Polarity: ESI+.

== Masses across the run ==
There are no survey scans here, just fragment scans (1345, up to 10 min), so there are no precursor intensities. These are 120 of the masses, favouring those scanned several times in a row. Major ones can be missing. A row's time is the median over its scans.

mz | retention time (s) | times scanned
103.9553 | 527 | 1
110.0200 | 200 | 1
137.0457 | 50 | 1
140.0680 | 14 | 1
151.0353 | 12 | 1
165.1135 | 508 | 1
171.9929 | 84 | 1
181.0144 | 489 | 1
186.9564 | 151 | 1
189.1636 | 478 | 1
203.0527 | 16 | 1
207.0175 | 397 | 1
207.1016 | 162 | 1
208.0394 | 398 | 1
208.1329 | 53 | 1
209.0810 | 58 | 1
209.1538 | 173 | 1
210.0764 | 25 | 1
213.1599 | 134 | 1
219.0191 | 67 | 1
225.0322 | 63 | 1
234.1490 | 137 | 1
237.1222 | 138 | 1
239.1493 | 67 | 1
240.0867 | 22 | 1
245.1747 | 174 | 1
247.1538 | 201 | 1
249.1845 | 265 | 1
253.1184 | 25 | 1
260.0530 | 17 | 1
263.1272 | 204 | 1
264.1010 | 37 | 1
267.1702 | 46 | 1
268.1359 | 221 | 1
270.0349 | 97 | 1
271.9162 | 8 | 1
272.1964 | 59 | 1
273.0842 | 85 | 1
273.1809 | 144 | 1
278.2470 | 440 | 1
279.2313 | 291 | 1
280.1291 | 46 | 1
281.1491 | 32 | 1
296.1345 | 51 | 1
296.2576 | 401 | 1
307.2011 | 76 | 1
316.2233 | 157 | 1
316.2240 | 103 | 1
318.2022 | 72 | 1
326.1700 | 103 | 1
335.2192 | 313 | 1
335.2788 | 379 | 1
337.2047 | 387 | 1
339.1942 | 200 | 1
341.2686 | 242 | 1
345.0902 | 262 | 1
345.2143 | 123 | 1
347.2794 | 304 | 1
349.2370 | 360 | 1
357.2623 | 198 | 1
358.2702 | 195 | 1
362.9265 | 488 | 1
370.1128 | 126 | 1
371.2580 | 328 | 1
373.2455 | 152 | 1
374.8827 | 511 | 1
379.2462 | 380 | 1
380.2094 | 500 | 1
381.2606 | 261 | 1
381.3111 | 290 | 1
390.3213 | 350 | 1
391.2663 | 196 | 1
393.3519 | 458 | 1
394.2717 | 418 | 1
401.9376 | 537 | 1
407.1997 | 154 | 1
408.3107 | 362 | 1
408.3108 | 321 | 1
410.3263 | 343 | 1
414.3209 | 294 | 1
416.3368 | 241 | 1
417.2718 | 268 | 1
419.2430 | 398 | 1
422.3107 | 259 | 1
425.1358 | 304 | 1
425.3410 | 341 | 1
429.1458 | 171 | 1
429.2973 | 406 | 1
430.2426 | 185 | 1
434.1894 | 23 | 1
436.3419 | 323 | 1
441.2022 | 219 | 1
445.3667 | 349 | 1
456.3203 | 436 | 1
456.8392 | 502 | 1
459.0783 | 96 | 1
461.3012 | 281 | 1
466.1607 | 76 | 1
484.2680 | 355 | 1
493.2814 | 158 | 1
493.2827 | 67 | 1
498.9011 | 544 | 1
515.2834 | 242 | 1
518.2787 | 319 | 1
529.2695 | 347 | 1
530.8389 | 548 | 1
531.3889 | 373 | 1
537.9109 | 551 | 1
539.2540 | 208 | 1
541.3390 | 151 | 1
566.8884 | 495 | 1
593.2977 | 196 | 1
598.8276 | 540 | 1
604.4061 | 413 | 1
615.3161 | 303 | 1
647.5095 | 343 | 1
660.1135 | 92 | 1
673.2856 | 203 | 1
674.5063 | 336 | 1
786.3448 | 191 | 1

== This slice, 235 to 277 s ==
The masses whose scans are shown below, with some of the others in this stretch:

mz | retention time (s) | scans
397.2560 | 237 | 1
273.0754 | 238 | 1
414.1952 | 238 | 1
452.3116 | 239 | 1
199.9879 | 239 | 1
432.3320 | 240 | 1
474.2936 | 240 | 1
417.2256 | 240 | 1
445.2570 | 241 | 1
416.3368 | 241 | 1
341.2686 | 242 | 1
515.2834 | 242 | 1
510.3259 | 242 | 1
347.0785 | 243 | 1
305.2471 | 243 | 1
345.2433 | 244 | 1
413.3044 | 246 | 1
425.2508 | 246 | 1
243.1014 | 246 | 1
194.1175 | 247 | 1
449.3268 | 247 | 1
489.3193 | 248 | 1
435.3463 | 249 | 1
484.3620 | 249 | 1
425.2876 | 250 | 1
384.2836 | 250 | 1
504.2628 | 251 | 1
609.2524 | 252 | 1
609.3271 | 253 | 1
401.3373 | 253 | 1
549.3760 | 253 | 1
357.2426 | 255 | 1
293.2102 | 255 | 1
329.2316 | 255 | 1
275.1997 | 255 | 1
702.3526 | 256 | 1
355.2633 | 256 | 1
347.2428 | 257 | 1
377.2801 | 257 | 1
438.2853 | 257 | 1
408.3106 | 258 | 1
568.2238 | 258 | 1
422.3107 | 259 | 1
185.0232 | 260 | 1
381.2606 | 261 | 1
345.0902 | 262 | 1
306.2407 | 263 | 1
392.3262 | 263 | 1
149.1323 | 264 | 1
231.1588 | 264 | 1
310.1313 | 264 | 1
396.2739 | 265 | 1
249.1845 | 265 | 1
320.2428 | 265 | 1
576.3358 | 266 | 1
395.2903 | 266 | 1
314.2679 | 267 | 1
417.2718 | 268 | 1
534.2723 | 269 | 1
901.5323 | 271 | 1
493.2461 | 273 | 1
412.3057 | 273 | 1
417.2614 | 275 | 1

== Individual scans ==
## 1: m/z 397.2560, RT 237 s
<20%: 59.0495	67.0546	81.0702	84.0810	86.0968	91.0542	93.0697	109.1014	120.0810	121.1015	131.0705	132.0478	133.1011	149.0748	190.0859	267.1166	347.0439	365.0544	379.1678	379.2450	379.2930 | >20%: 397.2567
Mass differences fit H2O to 379.2450. Low-mass fragments fit 133.1011 C10H13+, 131.0705 C6H11O3+, 121.1015 C9H13+, 120.0810 C8H10N+, 109.1014 C8H13+, 93.0697 C7H9+, 91.0542 C7H7+, 86.0968 C5H12N+, 84.0810 C5H10N+, 81.0702 C6H9+, 67.0546 C5H7+, 59.0495 C3H7O+. Commonly read as 91.0542 (benzyl or tropylium), 84.0810 (lysine or pipecolate immonium), though other structures fit. No formula scored well. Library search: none.

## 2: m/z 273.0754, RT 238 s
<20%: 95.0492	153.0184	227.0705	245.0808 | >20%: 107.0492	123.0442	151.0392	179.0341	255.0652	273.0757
Tentatively BIDD:ER0071, O=C1c2c(O)cc(O)cc2OCC1c1ccc(O)cc1 (C15H12O5, [M+H]+). Likely class: Isoflavonoids.
Fragment ions:
273.0757 precursor
255.0652 C15H11O4+ loss of H2O
245.0808 C14H13O4+ loss of CO
227.0705 C14H11O3+ loss of CH2O2
179.0341 C9H7O4+ loss of C6H6O
153.0184 C7H5O4+ loss of C8H8O
151.0392 C8H7O3+ loss of C7H6O2
123.0442 C7H7O2+ loss of C8H6O3
107.0492 C7H7O+ loss of C8H6O4
95.0492 C6H7O+ loss of C9H6O4
Candidates for C15H12O5 [M+H]+, with the chance of each:
BIDD:ER0071, O=C1c2c(O)cc(O)cc2OCC1c1ccc(O)cc1 0.53
6-Hydroxydihydrodaidzein, O=C1c2cc(O)c(O)cc2OCC1c1ccc(O)cc1 0.18
8-Hydroxydihydrodaidzein, O=C1c2ccc(O)c(O)c2OCC1c1ccc(O)cc1 0.05
7,8-dihydroxy-3-(4-hydroxyphenyl)-3,4-dihydrochromen-2-one, O=C1Oc2c(ccc(O)c2O)CC1c1ccc(O)cc1 0.04
other 0.20

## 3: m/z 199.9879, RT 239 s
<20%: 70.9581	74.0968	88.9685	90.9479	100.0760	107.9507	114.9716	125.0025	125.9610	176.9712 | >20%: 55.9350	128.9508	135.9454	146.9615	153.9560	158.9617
Likely inorganic or metal-containing ion.

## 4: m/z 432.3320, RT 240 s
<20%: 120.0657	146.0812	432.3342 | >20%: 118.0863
Candidate ion formulas, none certain: C23H46NO6+, score 0.75. If C23H46NO6+: fragments: 146.0812 C6H12NO3+, 120.0657 C4H10NO3+, 118.0863 C5H12NO2+. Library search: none.

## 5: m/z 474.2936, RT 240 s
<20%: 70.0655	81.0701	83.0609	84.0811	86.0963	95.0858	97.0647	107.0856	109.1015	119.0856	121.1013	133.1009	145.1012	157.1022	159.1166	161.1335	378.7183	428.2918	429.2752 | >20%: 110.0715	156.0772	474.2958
Likely formula C24H41N3O5 ([M+Na]+, ion C24H41N3NaO5+). Likely class: Carboxylic acids and derivatives. Another ion of the same compound would help confirm this.
Fragment ions:
474.2958 precursor
161.1335 C12H17+
159.1166 C12H15+
157.1022 C12H13+
156.0772 C6H10N3O2+
145.1012 C11H13+
133.1009 C10H13+
121.1013 C9H13+
119.0856 C9H11+
110.0715 C5H8N3+
109.1015 C8H13+
107.0856 C8H11+
97.0647 C6H9O+
95.0858 C7H11+
86.0963 C5H12N+
84.0811 C5H10N+
83.0609 C4H7N2+
81.0701 C6H9+
70.0655 C4H8N+

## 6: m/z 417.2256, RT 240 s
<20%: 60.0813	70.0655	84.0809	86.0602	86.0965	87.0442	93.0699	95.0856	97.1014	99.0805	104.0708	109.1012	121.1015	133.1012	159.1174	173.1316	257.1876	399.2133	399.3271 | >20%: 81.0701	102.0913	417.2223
Low-mass fragments fit 159.1174 C12H15+, 133.1012 C10H13+, 121.1015 C9H13+, 109.1012 C8H13+, 104.0708 C4H10NO2+, 102.0913 C5H12NO+, 99.0805 C6H11O+, 97.1014 C7H13+, 95.0856 C7H11+, 93.0699 C7H9+, 87.0442 C4H7O2+, 86.0965 C5H12N+, 86.0602 C4H8NO+, 84.0809 C5H10N+, 81.0701 C6H9+, 70.0655 C4H8N+, 60.0813 C3H10N+. Commonly read as 86.0965 (leucine or isoleucine immonium), 84.0809 (lysine or pipecolate immonium), 70.0655 (proline immonium), though other structures fit. No formula scored well. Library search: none.

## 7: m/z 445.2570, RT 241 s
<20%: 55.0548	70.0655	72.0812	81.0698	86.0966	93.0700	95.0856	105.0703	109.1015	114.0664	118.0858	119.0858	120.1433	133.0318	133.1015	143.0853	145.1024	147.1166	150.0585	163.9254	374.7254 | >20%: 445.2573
Low-mass fragments fit 147.1166 C11H15+, 143.0853 C11H11+, 133.1015 C10H13+, 119.0858 C9H11+, 118.0858 C5H12NO2+, 114.0664 C4H8N3O+, 109.1015 C8H13+, 105.0703 C8H9+, 95.0856 C7H11+, 93.0700 C7H9+, 86.0966 C5H12N+, 81.0698 C6H9+, 72.0812 C4H10N+, 70.0655 C4H8N+, 55.0548 C4H7+. Commonly read as 86.0966 (leucine or isoleucine immonium), 70.0655 (proline immonium), though other structures fit. No formula scored well. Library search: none.

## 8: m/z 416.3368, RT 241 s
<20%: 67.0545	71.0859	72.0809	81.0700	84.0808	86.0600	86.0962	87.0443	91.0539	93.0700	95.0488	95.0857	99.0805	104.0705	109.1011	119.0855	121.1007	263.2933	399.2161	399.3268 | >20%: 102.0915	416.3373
Best ion formula, uncertain: C23H46NO5+. This scan alone may not settle the call.
Fragment ions:
416.3373 precursor
121.1007 C9H13+
119.0855 C9H11+
109.1011 C8H13+
104.0705 C4H10NO2+
102.0915 C5H12NO+
99.0805 C6H11O+
95.0857 C7H11+
95.0488 C6H7O+
93.0700 C7H9+
91.0539 C7H7+
87.0443 C4H7O2+
86.0962 C5H12N+
86.0600 C4H8NO+
84.0808 C5H10N+
81.0700 C6H9+
72.0809 C4H10N+
71.0859 C5H11+
67.0545 C5H7+

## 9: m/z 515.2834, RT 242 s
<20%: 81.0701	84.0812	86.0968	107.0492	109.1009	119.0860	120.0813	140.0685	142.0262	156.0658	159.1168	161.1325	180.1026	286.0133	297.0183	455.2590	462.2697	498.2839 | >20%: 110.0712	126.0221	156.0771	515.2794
Low-mass fragments fit 161.1325 C12H17+, 159.1168 C12H15+, 156.0658 C7H10NO3+, 120.0813 C8H10N+, 119.0860 C9H11+, 110.0712 C5H8N3+, 109.1009 C8H13+, 107.0492 C7H7O+, 86.0968 C5H12N+, 84.0812 C5H10N+, 81.0701 C6H9+. Commonly read as 110.0712 (histidine immonium), 86.0968 (leucine or isoleucine immonium), though other structures fit. No formula scored well. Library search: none.

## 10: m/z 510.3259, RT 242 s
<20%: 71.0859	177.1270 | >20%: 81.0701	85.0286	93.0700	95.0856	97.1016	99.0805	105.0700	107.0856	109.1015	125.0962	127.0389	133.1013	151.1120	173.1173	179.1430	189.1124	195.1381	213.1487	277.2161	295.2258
Likely formula C24H44O10 ([M+NH4]+, ion C24H48NO10+).
Fragment ions:
277.2161 C18H29O2+
213.1487 C12H21O3+
195.1381 C12H19O2+
189.1124 C9H17O4+
179.1430 C12H19O+
177.1270 C12H17O+
173.1173 C9H17O3+
151.1120 C10H15O+
133.1013 C10H13+
127.0389 C6H7O3+
125.0962 C8H13O+
109.1015 C8H13+
107.0856 C8H11+
105.0700 C8H9+
99.0805 C6H11O+
97.1016 C7H13+
95.0856 C7H11+
93.0700 C7H9+
85.0286 C4H5O2+
81.0701 C6H9+
71.0859 C5H11+

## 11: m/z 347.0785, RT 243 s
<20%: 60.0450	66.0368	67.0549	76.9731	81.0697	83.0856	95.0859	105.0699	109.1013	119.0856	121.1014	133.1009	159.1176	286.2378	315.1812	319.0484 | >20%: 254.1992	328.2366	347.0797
Likely formula C13H16N4O4S ([M+Na]+, ion C13H16N4NaO4S+). Likely class: Benzene and substituted derivatives. Another ion of the same compound would help confirm this.
Fragment ions:
347.0797 precursor
319.0484 C11H12N4NaO4S+ loss of C2H4
133.1009 C10H13+
121.1014 C9H13+
119.0856 C9H11+
109.1013 C8H13+
105.0699 C8H9+
95.0859 C7H11+
83.0856 C6H11+
81.0697 C6H9+
67.0549 C5H7+
60.0450 C2H6NO+

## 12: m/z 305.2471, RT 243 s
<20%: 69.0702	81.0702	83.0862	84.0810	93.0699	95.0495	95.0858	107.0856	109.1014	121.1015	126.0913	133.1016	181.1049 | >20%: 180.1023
Ion formula C20H33O2+; adduct and structure open. Much of the strong signal is not assigned to this ion.

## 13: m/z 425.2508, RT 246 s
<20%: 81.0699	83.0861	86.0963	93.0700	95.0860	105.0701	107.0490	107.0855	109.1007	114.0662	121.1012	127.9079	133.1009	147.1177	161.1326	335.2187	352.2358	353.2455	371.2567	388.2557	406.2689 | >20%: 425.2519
Low-mass fragments fit 161.1326 C12H17+, 147.1177 C11H15+, 133.1009 C10H13+, 121.1012 C9H13+, 114.0662 C4H8N3O+, 109.1007 C8H13+, 107.0855 C8H11+, 105.0701 C8H9+, 95.0860 C7H11+, 93.0700 C7H9+, 86.0963 C5H12N+, 83.0861 C6H11+, 81.0699 C6H9+. Commonly read as 86.0963 (leucine or isoleucine immonium), though other structures fit. No formula scored well. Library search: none.

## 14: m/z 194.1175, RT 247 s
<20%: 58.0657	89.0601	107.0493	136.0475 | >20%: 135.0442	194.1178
Tentatively (4-carboxyphenyl)methyl-trimethylazanium, C[N+](C)(C)Cc1ccc(C(=O)O)cc1 (C11H16NO2, [M]+).
Fragment ions:
194.1178 precursor
135.0442 C8H7O2+ loss of C3H9N
107.0493 C7H7O+ loss of C4H9NO
58.0657 C3H8N+ loss of C8H8O2
Candidates for C11H16NO2 [M]+, with the chance of each:
(4-carboxyphenyl)methyl-trimethylazanium, C[N+](C)(C)Cc1ccc(C(=O)O)cc1 0.57
(3-carboxyphenyl)methyl-trimethylazanium, C[N+](C)(C)Cc1cccc(C(=O)O)c1 0.06
other 0.37

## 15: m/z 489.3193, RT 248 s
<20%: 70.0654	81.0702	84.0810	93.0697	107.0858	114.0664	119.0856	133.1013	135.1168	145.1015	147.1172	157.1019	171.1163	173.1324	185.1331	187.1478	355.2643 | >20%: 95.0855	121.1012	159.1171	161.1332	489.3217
Low-mass fragments fit 173.1324 C13H17+, 171.1163 C13H15+, 161.1332 C12H17+, 159.1171 C12H15+, 157.1019 C12H13+, 147.1172 C11H15+, 145.1015 C11H13+, 135.1168 C10H15+, 133.1013 C10H13+, 121.1012 C9H13+, 119.0856 C9H11+, 114.0664 C4H8N3O+, 107.0858 C8H11+, 95.0855 C7H11+, 93.0697 C7H9+, 84.0810 C5H10N+, 81.0702 C6H9+, 70.0654 C4H8N+. Commonly read as 84.0810 (lysine or pipecolate immonium), 70.0654 (proline immonium), though other structures fit. No formula scored well. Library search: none.

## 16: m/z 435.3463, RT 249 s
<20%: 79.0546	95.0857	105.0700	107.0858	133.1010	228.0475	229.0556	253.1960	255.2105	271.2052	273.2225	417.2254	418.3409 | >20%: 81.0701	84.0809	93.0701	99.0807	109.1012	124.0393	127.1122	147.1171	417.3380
Low-mass fragments fit 147.1171 C11H15+, 133.1010 C10H13+, 127.1122 C8H15O+, 124.0393 C6H6NO2+, 109.1012 C8H13+, 107.0858 C8H11+, 105.0700 C8H9+, 99.0807 C6H11O+, 95.0857 C7H11+, 93.0701 C7H9+, 84.0809 C5H10N+, 81.0701 C6H9+, 79.0546 C6H7+. Commonly read as 84.0809 (lysine or pipecolate immonium), though other structures fit. No formula scored well. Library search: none.

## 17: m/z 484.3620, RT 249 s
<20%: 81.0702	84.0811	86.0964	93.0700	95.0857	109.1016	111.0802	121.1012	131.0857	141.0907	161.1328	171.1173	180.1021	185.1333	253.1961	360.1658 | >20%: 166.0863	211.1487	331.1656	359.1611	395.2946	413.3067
Low-mass fragments fit 171.1173 C13H15+, 161.1328 C12H17+, 131.0857 C10H11+, 121.1012 C9H13+, 109.1016 C8H13+, 95.0857 C7H11+, 93.0700 C7H9+, 86.0964 C5H12N+, 84.0811 C5H10N+, 81.0702 C6H9+. No formula scored well. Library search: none.

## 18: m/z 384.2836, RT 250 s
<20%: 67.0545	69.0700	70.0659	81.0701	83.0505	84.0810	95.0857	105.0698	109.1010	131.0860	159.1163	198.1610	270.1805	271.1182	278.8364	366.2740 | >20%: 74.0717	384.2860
Best ion formula, uncertain: C20H38N3O4+. This scan alone may not settle the call.
Fragment ions:
384.2860 precursor
366.2740 C20H36N3O3+ loss of H2O
270.1805 C13H24N3O3+ loss of C7H14O
198.1610 C10H20N3O+ loss of C10H18O3
159.1163 C12H15+
131.0860 C10H11+
109.1010 C8H13+
105.0698 C8H9+
95.0857 C7H11+
84.0810 C5H10N+
81.0701 C6H9+
70.0659 C4H8N+
69.0700 C5H9+
67.0545 C5H7+

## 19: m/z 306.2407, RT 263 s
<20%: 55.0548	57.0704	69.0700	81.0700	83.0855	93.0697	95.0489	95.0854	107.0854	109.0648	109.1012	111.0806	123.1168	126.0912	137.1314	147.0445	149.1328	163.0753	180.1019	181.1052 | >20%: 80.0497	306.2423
Ion formula C19H32NO2+; adduct and structure open.
Fragment ions:
306.2423 precursor
180.1019 C10H14NO2+ loss of C9H18
163.0753 C10H11O2+ loss of C9H21N
149.1328 C11H17+ loss of C8H15NO2
147.0445 C9H7O2+
126.0912 C7H12NO+ loss of C12H20O
123.1168 C9H15+ loss of C10H17NO2
111.0806 C7H11O+ loss of C12H21NO
109.1012 C8H13+ loss of C11H19NO2
109.0648 C7H9O+ loss of C12H23NO
107.0854 C8H11+ loss of C11H21NO2
95.0854 C7H11+
95.0489 C6H7O+
93.0697 C7H9+
83.0855 C6H11+
81.0700 C6H9+
80.0497 C5H6N+
69.0700 C5H9+
57.0704 C4H9+
55.0548 C4H7+

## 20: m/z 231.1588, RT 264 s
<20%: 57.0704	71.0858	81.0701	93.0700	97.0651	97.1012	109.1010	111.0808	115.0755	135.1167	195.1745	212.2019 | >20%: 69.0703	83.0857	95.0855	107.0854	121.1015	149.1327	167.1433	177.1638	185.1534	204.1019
Likely formula C12H22O4 ([M+H]+, ion C12H23O4+).
Fragment ions:
185.1534 C11H21O2+ loss of CH2O2
167.1433 C11H19O+ loss of CH2O2 + H2O
149.1327 C11H17+
135.1167 C10H15+
121.1015 C9H13+
115.0755 C6H11O2+ loss of C6H12O2
111.0808 C7H11O+ loss of C5H12O3
109.1010 C8H13+ loss of C4H10O4
107.0854 C8H11+
97.1012 C7H13+ loss of C5H10O4
97.0651 C6H9O+ loss of C6H14O3
95.0855 C7H11+ loss of C5H12O4
93.0700 C7H9+
83.0857 C6H11+ loss of C6H12O4
81.0701 C6H9+ loss of C6H14O4
71.0858 C5H11+ loss of C7H12O4
69.0703 C5H9+ loss of C7H14O4
57.0704 C4H9+ loss of C8H14O4
Candidates for C12H22O4 [M+H]+, with the chance of each:
Dodecanedioic acid, O=C(O)CCCCCCCCCCC(=O)O 0.39
other 0.61

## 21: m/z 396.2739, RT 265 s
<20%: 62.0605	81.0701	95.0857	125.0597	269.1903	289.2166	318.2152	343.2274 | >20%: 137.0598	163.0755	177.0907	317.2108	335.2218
Best ion formula, uncertain: C22H38NO5+.
Fragment ions:
343.2274 C22H31O3+ loss of 2 H2O + NH3
335.2218 C20H31O4+ loss of C2H7NO
317.2108 C20H29O3+
289.2166 C19H29O2+ loss of C3H9NO3
269.1903 C19H25O+
177.0907 C11H13O2+
163.0755 C10H11O2+
137.0598 C8H9O2+
125.0597 C7H9O2+
95.0857 C7H11+
81.0701 C6H9+

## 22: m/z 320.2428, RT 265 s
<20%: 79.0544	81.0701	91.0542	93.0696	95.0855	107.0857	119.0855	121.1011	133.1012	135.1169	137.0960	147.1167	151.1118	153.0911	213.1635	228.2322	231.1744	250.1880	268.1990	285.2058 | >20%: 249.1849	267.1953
Likely formula C16H30O5 ([M+NH4]+, ion C16H34NO5+).
Fragment ions:
285.2058 C16H29O4+ loss of H2O + NH3
267.1953 C16H27O3+ loss of 2 H2O + NH3
249.1849 C16H25O2+
231.1744 C16H23O+
228.2322 C14H30NO+ loss of C2H4O4
153.0911 C9H13O2+
151.1118 C10H15O+
147.1167 C11H15+
137.0960 C9H13O+
135.1169 C10H15+
133.1012 C10H13+
121.1011 C9H13+
119.0855 C9H11+
107.0857 C8H11+
95.0855 C7H11+
93.0696 C7H9+
91.0542 C7H7+
81.0701 C6H9+
79.0544 C6H7+

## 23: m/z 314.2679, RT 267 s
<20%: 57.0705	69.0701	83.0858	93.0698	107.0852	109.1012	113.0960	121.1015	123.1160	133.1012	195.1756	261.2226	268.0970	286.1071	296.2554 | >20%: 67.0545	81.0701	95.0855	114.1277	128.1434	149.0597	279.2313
Ion formula C18H36NO3+; adduct and structure open.
Fragment ions:
279.2313 C18H31O2+ loss of H2O + NH3
261.2226 C18H29O+ loss of 2 H2O + NH3
133.1012 C10H13+
123.1160 C9H15+ loss of C9H21NO3
121.1015 C9H13+
113.0960 C7H13O+
109.1012 C8H13+
107.0852 C8H11+
95.0855 C7H11+
93.0698 C7H9+
83.0858 C6H11+
81.0701 C6H9+
69.0701 C5H9+
67.0545 C5H7+
57.0705 C4H9+

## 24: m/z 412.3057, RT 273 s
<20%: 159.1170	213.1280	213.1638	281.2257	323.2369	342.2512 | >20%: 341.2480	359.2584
Tentatively Norcholic acid, CC(CC(=O)O)C1CCC2C3C(O)CC4CC(O)CCC4(C)C3CC(O)C12C (C23H38O5, [M+NH4]+). Likely class: Steroids and steroid derivatives.
Fragment ions:
359.2584 C23H35O3+ loss of 2 H2O + NH3
341.2480 C23H33O2+
323.2369 C23H31O+
281.2257 C21H29+
213.1638 C16H21+
213.1280 C15H17O+
159.1170 C12H15+
Candidates for C23H38O5 [M+NH4]+, with the chance of each:
Norcholic acid, CC(CC(=O)O)C1CCC2C3C(O)CC4CC(O)CCC4(C)C3CC(O)C12C 0.53
CC(CCC(=O)O)C1CCC2C1C(O)CC1C2C(O)CC2CC(O)CCC21C 0.08
CC(CCC(=O)O)C1CCC2C3C(O)CC4CC(O)CCC4C3CC(O)C12C 0.05
Noravicholic acid, CC(CC(=O)O)C1C(O)CC2C3C(O)CC4CC(O)CCC4(C)C3CCC21C 0.04
CC(CCC(=O)O)C1C(O)CC2C1CCC1C2C(O)CC2CC(O)CCC21C 0.04
other 0.26

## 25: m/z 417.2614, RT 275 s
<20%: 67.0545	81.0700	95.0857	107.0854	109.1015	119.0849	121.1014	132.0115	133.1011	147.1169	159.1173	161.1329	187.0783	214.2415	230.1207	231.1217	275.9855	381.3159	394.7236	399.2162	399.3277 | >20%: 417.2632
Comes out with scan 24, and the two masses fit one molecule, C23H38O5, as [M+NH4]+ there and [M+Na]+ here. Without that clue: Low-mass fragments fit 161.1329 C12H17+, 159.1173 C12H15+, 147.1169 C11H15+, 133.1011 C10H13+, 121.1014 C9H13+, 119.0849 C9H11+, 109.1015 C8H13+, 107.0854 C8H11+, 95.0857 C7H11+, 81.0700 C6H9+, 67.0545 C5H7+. No formula scored well. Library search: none.

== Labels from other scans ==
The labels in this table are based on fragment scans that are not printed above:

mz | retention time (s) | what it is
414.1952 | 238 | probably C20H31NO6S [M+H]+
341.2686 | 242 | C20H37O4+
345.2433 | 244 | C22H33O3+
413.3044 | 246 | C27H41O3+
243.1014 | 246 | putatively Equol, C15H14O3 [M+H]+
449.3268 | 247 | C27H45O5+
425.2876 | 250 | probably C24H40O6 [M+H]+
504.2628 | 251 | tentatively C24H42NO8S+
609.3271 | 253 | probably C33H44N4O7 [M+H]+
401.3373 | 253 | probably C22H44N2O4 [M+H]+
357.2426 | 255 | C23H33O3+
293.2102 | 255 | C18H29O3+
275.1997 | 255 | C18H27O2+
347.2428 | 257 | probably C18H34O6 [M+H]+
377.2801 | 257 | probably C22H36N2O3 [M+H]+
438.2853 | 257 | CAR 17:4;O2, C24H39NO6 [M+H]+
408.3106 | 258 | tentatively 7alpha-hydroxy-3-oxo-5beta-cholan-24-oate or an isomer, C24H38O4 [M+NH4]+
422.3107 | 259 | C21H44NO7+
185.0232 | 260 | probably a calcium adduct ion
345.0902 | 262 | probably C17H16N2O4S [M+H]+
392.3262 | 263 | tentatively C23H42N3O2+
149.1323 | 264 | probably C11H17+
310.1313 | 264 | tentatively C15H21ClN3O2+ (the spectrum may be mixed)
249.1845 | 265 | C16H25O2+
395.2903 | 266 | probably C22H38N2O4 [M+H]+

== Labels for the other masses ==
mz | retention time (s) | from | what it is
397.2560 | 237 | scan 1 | unlabelled
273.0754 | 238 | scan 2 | tentatively BIDD:ER0071, C15H12O5 [M+H]+
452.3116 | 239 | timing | probably [M+H]+ of the molecule that gives 474.2936 (C24H41N3O5)
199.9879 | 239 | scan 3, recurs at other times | probably an inorganic or metal-containing ion (perhaps background, or a peak's tail)
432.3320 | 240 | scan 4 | unlabelled
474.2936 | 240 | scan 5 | probably C24H41N3O5 [M+Na]+
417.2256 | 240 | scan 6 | unlabelled
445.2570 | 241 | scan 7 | unlabelled
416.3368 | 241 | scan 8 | tentatively C23H46NO5+
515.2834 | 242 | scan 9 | unlabelled
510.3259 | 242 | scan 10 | probably C24H44O10 [M+NH4]+
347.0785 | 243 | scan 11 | probably C13H16N4O4S [M+Na]+
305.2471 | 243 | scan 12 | probably C20H33O2+ (the spectrum may be mixed)
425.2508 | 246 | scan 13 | unlabelled
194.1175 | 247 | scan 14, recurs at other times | tentatively (4-carboxyphenyl)methyl-trimethylazanium, C11H16NO2 [M]+, usually a lab contaminant (perhaps background, or a peak's tail)
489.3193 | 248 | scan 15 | unlabelled
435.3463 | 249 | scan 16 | unlabelled
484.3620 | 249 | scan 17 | unlabelled
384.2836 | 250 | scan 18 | tentatively C20H38N3O4+
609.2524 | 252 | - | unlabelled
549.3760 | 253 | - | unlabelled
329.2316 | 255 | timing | probably [M+H-H2O]+ of the molecule that gives 347.2428 (C18H34O6)
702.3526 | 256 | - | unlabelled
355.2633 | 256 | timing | probably [M+H-2H2O]+ of the molecule that gives 408.3106 (tentatively 7alpha-hydroxy-3-oxo-5beta-cholan-24-oate or an isomer)
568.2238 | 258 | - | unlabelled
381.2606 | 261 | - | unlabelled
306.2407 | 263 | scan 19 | C19H32NO2+
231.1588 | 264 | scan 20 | probably C12H22O4 [M+H]+
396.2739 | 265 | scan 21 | tentatively C22H38NO5+
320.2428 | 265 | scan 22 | probably C16H30O5 [M+NH4]+
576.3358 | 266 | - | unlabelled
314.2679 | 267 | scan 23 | C18H36NO3+
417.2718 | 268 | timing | probably [M+Na]+ of the molecule that gives 395.2903 (C22H38N2O4)
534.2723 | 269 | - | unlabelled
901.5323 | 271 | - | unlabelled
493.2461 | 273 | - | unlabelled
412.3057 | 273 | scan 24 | tentatively Norcholic acid, C23H38O5 [M+NH4]+
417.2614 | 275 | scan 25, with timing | probably [M+Na]+ of the molecule that gives 412.3057 (tentatively Norcholic acid)

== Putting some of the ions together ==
- At 240 s, 2 masses probably come from one molecule, C24H41N3O5: 474.2936 [M+Na]+ and 452.3116 [M+H]+.
- At 257 s, 2 masses probably come from one molecule, C18H34O6: 347.2428 [M+H]+ and 329.2316 [M+H-H2O]+.
- At 258 s, 2 masses probably come from one molecule, tentatively 7alpha-hydroxy-3-oxo-5beta-cholan-24-oate or an isomer (C24H38O4): 408.3106 [M+NH4]+ and 355.2633 [M+H-2H2O]+.
- At 266 s, 2 masses probably come from one molecule, C22H38N2O4: 395.2903 [M+H]+ and 417.2718 [M+Na]+.
- At 273 s, 2 masses probably come from one molecule, tentatively Norcholic acid (C23H38O5): 412.3057 [M+NH4]+ and 417.2614 [M+Na]+.